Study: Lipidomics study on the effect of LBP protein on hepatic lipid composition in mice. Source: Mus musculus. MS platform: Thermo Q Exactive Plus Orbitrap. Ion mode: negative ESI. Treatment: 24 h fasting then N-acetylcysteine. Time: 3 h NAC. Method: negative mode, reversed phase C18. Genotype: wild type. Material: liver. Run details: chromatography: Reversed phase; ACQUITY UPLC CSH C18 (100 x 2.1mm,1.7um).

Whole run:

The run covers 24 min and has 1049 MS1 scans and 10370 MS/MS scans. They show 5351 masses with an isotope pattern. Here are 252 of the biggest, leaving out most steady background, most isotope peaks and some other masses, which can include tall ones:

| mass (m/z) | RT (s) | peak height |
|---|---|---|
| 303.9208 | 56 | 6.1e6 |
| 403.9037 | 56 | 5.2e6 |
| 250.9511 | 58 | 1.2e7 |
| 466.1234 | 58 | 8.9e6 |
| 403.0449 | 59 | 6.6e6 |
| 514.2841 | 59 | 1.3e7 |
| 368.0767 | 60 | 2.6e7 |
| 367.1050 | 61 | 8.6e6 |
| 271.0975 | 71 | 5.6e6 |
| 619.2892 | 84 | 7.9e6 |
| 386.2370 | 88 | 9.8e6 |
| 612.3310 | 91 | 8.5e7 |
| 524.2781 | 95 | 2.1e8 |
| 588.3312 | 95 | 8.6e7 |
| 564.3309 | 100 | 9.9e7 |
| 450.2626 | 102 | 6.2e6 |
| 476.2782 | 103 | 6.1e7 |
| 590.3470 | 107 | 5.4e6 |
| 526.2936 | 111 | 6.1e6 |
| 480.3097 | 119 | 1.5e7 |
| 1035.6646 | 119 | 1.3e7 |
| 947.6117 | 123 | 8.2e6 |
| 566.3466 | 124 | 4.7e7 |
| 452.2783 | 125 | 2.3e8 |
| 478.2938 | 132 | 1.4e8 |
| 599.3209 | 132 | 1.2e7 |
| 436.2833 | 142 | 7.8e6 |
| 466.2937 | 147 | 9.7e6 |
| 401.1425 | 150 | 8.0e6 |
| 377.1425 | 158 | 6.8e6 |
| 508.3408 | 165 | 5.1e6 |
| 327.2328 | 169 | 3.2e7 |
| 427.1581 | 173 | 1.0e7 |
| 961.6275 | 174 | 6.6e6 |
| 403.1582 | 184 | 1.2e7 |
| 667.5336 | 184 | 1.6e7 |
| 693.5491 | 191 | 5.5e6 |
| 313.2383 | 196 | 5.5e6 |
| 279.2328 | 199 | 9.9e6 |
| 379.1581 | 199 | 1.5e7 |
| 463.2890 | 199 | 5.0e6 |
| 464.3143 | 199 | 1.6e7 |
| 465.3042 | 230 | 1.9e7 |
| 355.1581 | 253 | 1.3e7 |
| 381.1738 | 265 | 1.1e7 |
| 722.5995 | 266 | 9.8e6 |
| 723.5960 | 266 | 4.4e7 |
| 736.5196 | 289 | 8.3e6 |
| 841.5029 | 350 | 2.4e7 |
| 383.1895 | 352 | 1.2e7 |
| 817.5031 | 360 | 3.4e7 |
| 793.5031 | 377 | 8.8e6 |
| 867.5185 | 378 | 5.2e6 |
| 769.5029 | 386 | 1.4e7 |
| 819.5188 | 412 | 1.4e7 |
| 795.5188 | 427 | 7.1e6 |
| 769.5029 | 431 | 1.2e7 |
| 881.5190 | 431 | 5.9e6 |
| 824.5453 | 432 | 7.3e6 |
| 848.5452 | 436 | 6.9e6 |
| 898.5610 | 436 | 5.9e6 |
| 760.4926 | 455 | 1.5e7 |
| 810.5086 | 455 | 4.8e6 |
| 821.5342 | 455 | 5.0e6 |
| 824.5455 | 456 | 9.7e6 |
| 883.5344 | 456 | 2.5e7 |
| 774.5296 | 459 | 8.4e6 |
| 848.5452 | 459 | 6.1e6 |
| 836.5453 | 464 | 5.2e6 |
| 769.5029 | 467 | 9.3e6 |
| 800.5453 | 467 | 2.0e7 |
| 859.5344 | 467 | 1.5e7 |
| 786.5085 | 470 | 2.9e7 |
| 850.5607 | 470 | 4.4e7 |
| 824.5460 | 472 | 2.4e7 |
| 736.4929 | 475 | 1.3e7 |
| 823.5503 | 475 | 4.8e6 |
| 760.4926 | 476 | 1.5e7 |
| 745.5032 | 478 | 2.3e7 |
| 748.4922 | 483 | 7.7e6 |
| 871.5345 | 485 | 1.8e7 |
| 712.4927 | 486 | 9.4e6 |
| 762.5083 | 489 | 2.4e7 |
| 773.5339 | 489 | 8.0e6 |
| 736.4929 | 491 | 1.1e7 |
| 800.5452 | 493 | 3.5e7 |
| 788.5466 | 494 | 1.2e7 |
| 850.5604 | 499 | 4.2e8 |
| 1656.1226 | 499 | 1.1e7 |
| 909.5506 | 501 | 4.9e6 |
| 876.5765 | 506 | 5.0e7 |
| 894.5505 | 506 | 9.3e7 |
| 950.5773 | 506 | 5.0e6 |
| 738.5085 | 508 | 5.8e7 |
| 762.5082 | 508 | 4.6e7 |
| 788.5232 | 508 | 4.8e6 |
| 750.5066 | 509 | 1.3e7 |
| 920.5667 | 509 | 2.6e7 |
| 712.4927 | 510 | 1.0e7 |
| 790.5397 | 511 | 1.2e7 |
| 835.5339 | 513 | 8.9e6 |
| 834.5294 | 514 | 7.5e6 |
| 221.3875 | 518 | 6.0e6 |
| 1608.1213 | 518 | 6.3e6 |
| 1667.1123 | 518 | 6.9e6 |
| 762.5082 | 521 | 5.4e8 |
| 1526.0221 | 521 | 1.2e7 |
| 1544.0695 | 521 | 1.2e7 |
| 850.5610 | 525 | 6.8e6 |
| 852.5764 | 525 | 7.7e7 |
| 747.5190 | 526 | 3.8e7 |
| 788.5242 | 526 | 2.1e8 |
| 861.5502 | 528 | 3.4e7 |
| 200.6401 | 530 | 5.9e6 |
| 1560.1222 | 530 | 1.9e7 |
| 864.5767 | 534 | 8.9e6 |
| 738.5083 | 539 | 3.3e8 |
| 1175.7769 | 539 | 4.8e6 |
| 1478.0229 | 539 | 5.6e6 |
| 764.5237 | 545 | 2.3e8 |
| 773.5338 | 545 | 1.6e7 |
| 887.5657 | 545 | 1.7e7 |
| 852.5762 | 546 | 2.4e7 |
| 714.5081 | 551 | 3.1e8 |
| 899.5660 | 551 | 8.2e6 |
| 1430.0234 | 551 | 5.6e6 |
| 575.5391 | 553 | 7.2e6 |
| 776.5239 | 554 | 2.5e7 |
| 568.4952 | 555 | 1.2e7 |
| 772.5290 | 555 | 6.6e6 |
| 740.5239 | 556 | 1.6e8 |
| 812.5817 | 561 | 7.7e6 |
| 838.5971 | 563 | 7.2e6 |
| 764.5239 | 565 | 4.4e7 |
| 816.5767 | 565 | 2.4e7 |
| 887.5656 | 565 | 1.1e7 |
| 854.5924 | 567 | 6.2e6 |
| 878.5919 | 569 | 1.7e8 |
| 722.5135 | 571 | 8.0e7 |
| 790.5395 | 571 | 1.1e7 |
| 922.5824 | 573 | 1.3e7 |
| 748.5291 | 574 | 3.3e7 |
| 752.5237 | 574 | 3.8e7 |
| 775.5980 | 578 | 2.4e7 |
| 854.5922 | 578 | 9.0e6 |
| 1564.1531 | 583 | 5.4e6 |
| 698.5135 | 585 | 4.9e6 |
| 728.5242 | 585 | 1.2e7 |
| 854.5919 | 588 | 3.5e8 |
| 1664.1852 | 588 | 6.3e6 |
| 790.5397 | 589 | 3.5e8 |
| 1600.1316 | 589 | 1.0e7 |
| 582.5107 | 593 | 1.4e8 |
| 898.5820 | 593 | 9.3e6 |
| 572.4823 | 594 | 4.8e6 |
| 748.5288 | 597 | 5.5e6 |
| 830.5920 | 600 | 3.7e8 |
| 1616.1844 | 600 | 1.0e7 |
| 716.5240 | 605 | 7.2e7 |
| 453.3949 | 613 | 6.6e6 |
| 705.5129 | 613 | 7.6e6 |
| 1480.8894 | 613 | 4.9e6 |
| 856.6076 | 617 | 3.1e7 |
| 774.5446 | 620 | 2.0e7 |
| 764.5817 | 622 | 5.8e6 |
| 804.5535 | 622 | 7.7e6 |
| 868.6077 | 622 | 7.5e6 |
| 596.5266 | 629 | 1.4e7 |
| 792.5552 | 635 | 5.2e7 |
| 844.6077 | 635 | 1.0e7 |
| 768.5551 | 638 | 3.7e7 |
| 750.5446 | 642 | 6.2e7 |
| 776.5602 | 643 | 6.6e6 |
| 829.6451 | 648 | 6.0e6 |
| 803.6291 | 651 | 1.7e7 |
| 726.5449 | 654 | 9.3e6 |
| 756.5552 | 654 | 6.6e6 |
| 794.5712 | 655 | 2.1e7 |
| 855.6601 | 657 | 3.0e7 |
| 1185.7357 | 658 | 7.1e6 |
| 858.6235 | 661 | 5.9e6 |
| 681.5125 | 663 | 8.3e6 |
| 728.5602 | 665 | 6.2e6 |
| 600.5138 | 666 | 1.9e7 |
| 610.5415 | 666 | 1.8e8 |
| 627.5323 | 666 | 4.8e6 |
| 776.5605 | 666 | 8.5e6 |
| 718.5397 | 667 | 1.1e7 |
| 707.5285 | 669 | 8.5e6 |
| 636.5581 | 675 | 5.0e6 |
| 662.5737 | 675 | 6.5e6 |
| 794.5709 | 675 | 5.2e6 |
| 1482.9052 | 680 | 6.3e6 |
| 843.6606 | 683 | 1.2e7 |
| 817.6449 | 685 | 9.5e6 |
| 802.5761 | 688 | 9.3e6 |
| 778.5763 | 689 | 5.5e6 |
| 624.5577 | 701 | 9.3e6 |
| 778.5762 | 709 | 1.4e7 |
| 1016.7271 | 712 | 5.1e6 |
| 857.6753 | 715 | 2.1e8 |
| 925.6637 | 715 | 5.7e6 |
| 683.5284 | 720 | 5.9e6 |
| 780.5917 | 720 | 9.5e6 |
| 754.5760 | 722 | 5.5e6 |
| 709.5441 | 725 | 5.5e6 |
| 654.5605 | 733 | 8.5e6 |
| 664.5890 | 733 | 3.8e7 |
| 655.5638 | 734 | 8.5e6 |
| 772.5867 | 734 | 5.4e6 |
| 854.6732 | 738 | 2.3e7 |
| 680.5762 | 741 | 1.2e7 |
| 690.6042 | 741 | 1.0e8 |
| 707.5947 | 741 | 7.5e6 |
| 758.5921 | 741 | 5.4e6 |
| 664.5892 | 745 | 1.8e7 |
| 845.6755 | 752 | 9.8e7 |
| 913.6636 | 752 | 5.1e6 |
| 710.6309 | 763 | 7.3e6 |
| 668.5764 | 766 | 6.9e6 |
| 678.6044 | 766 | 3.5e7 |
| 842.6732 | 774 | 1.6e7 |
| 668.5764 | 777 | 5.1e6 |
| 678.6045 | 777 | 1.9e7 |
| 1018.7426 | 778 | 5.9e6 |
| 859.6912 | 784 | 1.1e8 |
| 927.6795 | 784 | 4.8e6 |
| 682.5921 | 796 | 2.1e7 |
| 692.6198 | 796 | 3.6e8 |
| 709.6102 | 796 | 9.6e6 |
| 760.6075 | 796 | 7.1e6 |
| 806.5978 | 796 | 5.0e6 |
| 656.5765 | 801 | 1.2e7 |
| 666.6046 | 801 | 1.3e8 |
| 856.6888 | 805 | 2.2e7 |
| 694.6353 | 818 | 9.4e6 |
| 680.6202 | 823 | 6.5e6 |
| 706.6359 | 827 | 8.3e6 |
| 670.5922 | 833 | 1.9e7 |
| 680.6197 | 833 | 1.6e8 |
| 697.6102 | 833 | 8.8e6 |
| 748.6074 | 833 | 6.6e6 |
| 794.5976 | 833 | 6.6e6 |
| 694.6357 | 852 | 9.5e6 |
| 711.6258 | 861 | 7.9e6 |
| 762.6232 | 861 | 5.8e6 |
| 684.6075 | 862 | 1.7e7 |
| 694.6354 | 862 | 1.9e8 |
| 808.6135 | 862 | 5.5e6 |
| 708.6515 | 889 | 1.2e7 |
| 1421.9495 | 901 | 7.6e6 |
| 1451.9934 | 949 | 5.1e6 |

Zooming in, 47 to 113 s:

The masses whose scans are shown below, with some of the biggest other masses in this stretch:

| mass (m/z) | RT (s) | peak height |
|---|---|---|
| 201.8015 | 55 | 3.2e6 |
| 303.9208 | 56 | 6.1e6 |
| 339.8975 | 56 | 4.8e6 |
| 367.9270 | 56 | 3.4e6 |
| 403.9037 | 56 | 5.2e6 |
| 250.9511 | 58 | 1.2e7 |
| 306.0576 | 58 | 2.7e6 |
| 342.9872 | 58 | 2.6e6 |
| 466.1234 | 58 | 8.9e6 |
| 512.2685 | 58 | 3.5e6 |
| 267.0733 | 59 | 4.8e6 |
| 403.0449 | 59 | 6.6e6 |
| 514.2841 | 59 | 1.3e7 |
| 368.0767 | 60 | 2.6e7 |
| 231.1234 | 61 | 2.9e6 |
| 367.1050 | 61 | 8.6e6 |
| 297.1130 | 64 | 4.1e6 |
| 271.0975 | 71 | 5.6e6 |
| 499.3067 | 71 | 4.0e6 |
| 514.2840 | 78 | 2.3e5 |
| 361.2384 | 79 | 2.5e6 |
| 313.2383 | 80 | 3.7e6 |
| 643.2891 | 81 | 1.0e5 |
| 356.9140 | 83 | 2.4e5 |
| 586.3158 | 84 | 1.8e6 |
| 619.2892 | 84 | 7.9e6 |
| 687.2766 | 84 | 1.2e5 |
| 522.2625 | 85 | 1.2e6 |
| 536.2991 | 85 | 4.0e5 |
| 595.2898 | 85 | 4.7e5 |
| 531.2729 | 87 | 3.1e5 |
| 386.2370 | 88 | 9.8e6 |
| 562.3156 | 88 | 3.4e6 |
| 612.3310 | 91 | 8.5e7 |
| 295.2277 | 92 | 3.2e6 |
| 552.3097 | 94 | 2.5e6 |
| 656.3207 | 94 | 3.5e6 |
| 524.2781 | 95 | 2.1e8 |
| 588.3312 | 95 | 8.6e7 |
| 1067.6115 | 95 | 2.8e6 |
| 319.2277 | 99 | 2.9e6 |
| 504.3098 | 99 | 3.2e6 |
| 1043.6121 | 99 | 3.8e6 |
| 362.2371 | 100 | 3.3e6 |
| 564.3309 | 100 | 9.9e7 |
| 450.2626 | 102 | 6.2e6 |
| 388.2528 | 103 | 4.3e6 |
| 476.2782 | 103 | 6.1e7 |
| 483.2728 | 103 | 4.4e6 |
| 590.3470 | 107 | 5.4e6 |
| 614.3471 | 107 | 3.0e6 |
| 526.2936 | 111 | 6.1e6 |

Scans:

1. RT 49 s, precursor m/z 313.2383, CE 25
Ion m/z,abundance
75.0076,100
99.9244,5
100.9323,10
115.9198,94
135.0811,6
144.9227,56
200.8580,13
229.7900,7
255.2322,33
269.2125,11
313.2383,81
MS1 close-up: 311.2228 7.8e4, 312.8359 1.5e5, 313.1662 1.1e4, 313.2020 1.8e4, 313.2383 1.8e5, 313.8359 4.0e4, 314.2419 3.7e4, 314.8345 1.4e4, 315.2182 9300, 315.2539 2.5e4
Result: C18H33O4-; most likely C18H34O4 as [M-H]-. No structure assigned. The spectrum may be mixed.

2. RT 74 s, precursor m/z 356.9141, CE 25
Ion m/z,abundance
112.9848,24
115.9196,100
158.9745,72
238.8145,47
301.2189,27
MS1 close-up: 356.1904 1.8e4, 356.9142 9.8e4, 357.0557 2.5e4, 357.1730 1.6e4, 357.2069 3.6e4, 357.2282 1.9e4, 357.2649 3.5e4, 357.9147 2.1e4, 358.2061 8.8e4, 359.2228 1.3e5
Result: Likely inorganic or metal-containing ion. Confidence 0.65. The spectrum may be mixed.

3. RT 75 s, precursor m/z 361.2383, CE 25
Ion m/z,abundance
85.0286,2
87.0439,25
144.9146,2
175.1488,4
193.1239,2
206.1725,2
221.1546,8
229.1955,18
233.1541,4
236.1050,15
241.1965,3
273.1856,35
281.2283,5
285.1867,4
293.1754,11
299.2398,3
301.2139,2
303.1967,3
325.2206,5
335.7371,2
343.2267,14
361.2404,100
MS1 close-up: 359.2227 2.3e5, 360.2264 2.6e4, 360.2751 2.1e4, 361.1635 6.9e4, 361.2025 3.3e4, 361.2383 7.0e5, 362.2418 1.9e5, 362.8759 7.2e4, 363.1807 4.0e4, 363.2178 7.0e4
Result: Losses from the precursor: H2O to 343.2267, C5H8 to 293.1754, C5H8O4 to 229.1955.

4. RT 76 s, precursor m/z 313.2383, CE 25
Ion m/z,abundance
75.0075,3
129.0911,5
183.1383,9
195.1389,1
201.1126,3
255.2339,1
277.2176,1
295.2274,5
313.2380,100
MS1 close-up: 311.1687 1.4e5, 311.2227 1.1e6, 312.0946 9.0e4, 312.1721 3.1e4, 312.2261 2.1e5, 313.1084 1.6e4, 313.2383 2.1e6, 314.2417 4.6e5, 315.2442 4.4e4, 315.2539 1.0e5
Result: Composition C18H33O4-; not identified further. Confidence 1.00.
Assigned peaks:
- m/z 129.0911 C7H13O2-
- m/z 183.1383 C11H19O2-
- m/z 195.1389 C12H19O2-
- m/z 201.1126 C10H17O4-
- m/z 277.2176 C18H29O2-
- m/z 295.2274 C18H31O3-
- m/z 313.2380 C18H33O4- precursor

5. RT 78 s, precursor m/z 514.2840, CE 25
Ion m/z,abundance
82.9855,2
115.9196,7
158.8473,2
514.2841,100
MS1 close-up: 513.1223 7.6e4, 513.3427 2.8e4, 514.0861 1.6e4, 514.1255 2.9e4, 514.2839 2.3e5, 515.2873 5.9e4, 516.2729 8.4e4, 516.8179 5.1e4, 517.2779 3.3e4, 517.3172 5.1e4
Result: Tentative composition C26H44NO7S-. A better scan would help confirm this.

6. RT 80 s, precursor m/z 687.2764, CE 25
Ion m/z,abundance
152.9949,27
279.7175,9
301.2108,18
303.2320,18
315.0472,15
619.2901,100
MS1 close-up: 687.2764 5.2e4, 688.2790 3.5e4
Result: Likely the lipid LPI 20:4 (C29H49O12P, [M-H+HCOONa]-). Another ion of the same compound would help confirm this. Confidence 0.71.
Assigned peaks:
- m/z 303.2320 C20H31O2-
- m/z 619.2901 C29H48O12P-

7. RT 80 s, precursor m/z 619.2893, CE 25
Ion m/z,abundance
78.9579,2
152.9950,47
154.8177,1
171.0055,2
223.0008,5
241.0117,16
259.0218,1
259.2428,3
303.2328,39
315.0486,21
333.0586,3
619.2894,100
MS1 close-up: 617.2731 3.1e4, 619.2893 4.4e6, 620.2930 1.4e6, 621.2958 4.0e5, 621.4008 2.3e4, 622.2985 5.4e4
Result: Comes out with scan 6, and the two masses fit one molecule, C29H49O12P, as [M-H+HCOONa]- there and [M-H]- here. Fragments are those of a lysophosphatidylinositol. Mass fits LPI 20:4, C29H49O12P, as [M-H]-. Double-bond position and branching are not determined.
Assigned peaks:
- m/z 152.9950 C3H6O5P-
- m/z 171.0055 C3H8O6P-
- m/z 223.0008 C6H8O7P-
- m/z 241.0117 C6H10O8P-
- m/z 259.2428 C19H31-
- m/z 303.2328 C20H31O2-
- m/z 315.0486 C9H16O10P-
- m/z 333.0586 C9H18O11P-
- m/z 619.2894 C29H48O12P- precursor

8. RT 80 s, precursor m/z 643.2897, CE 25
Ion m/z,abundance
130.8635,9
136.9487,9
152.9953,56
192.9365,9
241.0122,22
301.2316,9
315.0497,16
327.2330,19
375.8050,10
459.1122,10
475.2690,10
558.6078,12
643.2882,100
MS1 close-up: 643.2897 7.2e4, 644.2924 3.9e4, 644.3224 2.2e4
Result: lysophosphatidylinositol; LPI 22:6; C31H49O12P; [M-H]-. Double-bond position and branching are not determined.
Assigned peaks:
- m/z 152.9953 C3H6O5P-
- m/z 241.0122 C6H10O8P-
- m/z 327.2330 C22H31O2-
- m/z 475.2690 C27H39O7-
- m/z 643.2882 C31H48O12P- precursor

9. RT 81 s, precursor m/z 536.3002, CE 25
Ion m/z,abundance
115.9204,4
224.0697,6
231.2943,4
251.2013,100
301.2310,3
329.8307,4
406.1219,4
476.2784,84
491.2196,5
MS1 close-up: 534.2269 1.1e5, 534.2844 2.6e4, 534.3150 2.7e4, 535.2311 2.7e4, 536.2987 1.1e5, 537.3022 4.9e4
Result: [M+HCOO]- of LPC 16:2, C24H46NO7P (rule-based lipid annotation). Double-bond position and branching are not determined.
Assigned peaks:
- m/z 224.0697 C7H15NO5P-
- m/z 251.2013 C16H27O2-
- m/z 476.2784 C23H43NO7P-

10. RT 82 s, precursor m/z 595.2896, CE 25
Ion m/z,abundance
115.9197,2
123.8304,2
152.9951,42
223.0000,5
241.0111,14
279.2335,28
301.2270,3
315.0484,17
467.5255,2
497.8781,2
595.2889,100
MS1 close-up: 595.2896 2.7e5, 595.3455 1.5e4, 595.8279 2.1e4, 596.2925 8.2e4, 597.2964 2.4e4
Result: Lipid: LPI 18:2 (C27H49O12P, [M-H]-).
Assigned peaks:
- m/z 152.9951 C3H6O5P-
- m/z 241.0111 C6H10O8P-
- m/z 279.2335 C18H31O2-
- m/z 315.0484 C9H16O10P-
- m/z 595.2889 C27H48O12P- precursor

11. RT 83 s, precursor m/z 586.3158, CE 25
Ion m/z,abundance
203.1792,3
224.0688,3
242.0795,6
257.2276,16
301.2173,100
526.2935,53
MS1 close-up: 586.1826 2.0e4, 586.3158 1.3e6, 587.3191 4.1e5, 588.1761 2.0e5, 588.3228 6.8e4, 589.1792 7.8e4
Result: [M+HCOO]- of LPC 20:5, C28H48NO7P (rule-based lipid annotation).
Assigned peaks:
- m/z 242.0795 C7H17NO6P-
- m/z 257.2276 C19H29-
- m/z 301.2173 C20H29O2-
- m/z 526.2935 C27H45NO7P-

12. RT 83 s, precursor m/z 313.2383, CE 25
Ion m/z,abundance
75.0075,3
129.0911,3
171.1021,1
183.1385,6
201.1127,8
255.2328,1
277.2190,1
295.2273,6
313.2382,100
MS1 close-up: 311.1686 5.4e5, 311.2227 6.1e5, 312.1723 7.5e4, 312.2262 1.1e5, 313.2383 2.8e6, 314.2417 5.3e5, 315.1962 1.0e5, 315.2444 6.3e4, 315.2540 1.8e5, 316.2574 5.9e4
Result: Composition C18H33O4-; not identified further. Confidence 1.00.
Assigned peaks:
- m/z 129.0911 C7H13O2-
- m/z 171.1021 C9H15O3-
- m/z 183.1385 C11H19O2-
- m/z 201.1127 C10H17O4-
- m/z 255.2328 C16H31O2-
- m/z 295.2273 C18H31O3-
- m/z 313.2382 C18H33O4- precursor

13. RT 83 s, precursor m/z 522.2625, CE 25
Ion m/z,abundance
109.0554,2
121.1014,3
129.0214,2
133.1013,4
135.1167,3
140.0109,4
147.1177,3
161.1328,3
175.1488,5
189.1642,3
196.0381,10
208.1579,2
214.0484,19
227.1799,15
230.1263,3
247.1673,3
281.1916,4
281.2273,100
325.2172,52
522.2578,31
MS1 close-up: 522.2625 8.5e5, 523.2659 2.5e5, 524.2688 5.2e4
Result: A weak lead: LPE 22:7, C27H42NO7P, [M-H]-. Confidence 0.57.
Assigned peaks:
- m/z 175.1488 C13H19-
- m/z 196.0381 C5H11NO5P-
- m/z 214.0484 C5H13NO6P-
- m/z 227.1799 C17H23-
- m/z 281.1916 C20H25O-
- m/z 281.2273 C21H29-
- m/z 325.2172 C22H29O2-
- m/z 522.2578 C27H41NO7P- precursor

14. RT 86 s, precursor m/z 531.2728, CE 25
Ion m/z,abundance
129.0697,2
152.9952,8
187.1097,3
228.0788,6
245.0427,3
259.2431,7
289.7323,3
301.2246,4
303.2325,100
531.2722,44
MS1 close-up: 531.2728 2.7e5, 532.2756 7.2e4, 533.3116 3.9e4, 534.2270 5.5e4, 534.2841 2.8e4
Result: Lipid: LPG 20:4 (C26H45O9P, [M-H]-). The chain is known only by its carbons and double bonds.
Assigned peaks:
- m/z 152.9952 C3H6O5P-
- m/z 259.2431 C19H31-
- m/z 303.2325 C20H31O2-
- m/z 531.2722 C26H44O9P- precursor

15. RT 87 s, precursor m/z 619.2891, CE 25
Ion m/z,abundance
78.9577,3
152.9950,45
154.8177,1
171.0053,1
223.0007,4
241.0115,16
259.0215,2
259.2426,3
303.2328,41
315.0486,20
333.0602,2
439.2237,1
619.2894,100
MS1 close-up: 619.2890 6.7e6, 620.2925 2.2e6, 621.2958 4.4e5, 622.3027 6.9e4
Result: Elutes with scan 6, and together they fit one molecule, C29H49O12P, as [M-H+HCOONa]- there and [M-H]- here. [M-H]- of LPI 20:4, C29H49O12P (rule-based lipid annotation). The chain is known only by its carbons and double bonds.
Assigned peaks:
- m/z 152.9950 C3H6O5P-
- m/z 223.0007 C6H8O7P-
- m/z 241.0115 C6H10O8P-
- m/z 259.2426 C19H31-
- m/z 303.2328 C20H31O2-
- m/z 315.0486 C9H16O10P-
- m/z 619.2894 C29H48O12P- precursor

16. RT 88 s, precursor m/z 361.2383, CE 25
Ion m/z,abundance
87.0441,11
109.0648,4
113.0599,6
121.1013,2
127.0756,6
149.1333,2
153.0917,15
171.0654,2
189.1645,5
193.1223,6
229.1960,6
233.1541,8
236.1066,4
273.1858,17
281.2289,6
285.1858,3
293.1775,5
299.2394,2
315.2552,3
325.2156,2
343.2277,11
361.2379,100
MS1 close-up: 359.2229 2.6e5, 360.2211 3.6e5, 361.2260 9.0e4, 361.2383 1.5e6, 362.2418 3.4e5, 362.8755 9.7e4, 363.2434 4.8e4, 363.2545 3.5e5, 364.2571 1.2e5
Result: C22H33O4-; most likely C22H34O4 as [M-H]-. No structure assigned. Confidence 0.96.
Assigned peaks:
- m/z 87.0441 C4H7O2-
- m/z 113.0599 C6H9O2-
- m/z 121.1013 C9H13-
- m/z 127.0756 C7H11O2-
- m/z 149.1333 C11H17-
- m/z 153.0917 C9H13O2-
- m/z 171.0654 C8H11O4-
- m/z 189.1645 C14H21-
- m/z 193.1223 C12H17O2-
- m/z 229.1960 C17H25-
- m/z 233.1541 C15H21O2-
- m/z 273.1858 C18H25O2-
- m/z 285.1858 C19H25O2-
- m/z 343.2277 C22H31O3-
- m/z 361.2379 C22H33O4- precursor

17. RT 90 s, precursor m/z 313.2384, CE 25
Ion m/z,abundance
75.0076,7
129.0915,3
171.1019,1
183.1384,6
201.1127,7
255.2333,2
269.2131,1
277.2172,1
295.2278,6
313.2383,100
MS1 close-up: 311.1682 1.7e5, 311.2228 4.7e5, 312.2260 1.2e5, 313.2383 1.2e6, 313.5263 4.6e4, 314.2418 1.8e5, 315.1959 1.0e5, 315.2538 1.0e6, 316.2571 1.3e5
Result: Likely the lipid FA 18:1;O2 (C18H34O4, [M-H]-). Confidence 0.79.
Assigned peaks:
- m/z 129.0915 C7H13O2-
- m/z 171.1019 C9H15O3-
- m/z 183.1384 C11H19O2-
- m/z 201.1127 C10H17O4-
- m/z 255.2333 C16H31O2-
- m/z 277.2172 C18H29O2-
- m/z 295.2278 C18H31O3-
- m/z 313.2383 C18H33O4- precursor

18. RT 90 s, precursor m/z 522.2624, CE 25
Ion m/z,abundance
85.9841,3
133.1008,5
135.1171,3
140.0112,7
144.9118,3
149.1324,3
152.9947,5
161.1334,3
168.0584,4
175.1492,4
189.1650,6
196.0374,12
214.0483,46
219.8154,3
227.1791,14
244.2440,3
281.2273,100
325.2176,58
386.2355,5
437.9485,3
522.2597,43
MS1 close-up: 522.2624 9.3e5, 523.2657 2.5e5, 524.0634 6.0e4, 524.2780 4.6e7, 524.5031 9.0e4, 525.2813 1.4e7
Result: A weak lead: LPE 22:7, C27H42NO7P, [M-H]-. Confidence 0.57.
Assigned peaks:
- m/z 140.0112 C2H7NO4P-
- m/z 152.9947 C3H6O5P-
- m/z 189.1650 C14H21-
- m/z 196.0374 C5H11NO5P-
- m/z 214.0483 C5H13NO6P-
- m/z 281.2273 C21H29-
- m/z 325.2176 C22H29O2-
- m/z 522.2597 C27H41NO7P- precursor

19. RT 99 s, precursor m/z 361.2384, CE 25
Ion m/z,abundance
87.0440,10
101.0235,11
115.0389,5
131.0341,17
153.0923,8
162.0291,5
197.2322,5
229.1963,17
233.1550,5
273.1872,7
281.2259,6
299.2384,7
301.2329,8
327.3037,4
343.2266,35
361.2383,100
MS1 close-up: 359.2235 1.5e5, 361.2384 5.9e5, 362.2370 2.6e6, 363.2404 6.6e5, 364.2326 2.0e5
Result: A weak lead: FA 22:5;O2, C22H34O4, [M-H]-. Confidence 0.61.
Assigned peaks:
- m/z 101.0235 C4H5O3-
- m/z 131.0341 C5H7O4-
- m/z 153.0923 C9H13O2-
- m/z 229.1963 C17H25-
- m/z 233.1550 C15H21O2-
- m/z 299.2384 C21H31O-
- m/z 343.2266 C22H31O3-
- m/z 361.2383 C22H33O4- precursor

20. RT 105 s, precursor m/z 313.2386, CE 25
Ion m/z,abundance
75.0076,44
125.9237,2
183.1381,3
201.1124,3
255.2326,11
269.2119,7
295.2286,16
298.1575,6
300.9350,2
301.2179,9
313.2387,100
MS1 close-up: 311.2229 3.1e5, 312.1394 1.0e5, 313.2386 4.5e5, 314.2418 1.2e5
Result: C18H33O4-; most likely C18H34O4 as [M-H]-. No structure assigned.

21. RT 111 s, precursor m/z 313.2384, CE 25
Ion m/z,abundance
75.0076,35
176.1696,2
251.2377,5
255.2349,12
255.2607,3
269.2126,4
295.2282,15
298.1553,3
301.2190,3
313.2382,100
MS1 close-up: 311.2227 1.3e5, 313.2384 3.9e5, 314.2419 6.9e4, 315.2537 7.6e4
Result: C18H33O4-; most likely C18H34O4 as [M-H]-. No structure assigned.

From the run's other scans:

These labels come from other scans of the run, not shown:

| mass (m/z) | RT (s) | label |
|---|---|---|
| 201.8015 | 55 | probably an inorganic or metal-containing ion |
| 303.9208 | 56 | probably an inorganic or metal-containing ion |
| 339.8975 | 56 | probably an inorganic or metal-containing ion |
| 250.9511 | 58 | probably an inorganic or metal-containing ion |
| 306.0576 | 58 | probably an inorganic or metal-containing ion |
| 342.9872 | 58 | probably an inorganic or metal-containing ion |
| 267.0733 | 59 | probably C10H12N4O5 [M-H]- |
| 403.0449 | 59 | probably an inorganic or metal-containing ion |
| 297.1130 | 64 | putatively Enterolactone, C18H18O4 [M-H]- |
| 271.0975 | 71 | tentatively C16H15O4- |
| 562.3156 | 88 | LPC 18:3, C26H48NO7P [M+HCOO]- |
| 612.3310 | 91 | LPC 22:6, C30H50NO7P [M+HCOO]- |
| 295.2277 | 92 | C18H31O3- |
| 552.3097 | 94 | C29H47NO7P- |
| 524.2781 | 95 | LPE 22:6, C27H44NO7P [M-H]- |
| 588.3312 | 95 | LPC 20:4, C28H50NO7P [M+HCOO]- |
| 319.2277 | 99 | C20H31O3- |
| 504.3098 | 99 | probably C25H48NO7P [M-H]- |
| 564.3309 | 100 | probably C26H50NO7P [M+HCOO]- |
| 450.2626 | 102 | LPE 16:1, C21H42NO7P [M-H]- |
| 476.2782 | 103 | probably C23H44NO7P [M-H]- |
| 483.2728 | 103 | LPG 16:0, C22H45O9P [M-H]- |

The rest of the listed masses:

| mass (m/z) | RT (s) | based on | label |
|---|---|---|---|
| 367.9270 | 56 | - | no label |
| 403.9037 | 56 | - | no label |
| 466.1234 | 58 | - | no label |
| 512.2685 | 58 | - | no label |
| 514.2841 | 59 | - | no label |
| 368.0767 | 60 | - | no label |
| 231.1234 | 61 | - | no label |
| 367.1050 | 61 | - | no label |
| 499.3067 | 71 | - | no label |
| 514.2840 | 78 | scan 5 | tentatively C26H44NO7S- |
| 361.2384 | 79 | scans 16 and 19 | tentatively FA 22:5;O2, C22H34O4 [M-H]- |
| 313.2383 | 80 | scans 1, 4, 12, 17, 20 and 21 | likely FA 18:1;O2, C18H34O4 [M-H]- |
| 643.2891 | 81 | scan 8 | LPI 22:6, C31H49O12P [M-H]- |
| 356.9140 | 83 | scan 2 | probably an inorganic or metal-containing ion |
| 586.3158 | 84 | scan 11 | LPC 20:5, C28H48NO7P [M+HCOO]- |
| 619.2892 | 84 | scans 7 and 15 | LPI 20:4, C29H49O12P [M-H]- |
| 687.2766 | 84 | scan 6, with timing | probably [M-H+HCOONa]- of the molecule that gives 619.2892 (LPI 20:4) |
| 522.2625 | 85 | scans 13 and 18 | tentatively LPE 22:7, C27H42NO7P [M-H]- |
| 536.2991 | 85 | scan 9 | LPC 16:2, C24H46NO7P [M+HCOO]- |
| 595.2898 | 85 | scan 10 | LPI 18:2, C27H49O12P [M-H]- |
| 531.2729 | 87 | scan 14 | LPG 20:4, C26H45O9P [M-H]- |
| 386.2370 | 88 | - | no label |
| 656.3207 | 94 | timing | probably [M+HCOO+HCOONa]- of the molecule that gives 588.3312 (LPC 20:4) |
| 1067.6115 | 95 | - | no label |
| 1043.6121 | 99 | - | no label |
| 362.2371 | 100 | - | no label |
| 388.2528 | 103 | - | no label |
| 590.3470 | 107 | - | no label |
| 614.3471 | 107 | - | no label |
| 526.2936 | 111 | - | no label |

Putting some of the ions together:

- At 84 s, 2 masses probably come from one molecule, LPI 20:4 (C29H49O12P): 619.2892 [M-H]- and 687.2766 [M-H+HCOONa]-.
- At 95 s, 2 masses probably come from one molecule, LPC 20:4 (C28H50NO7P): 588.3312 [M+HCOO]- and 656.3207 [M+HCOO+HCOONa]-.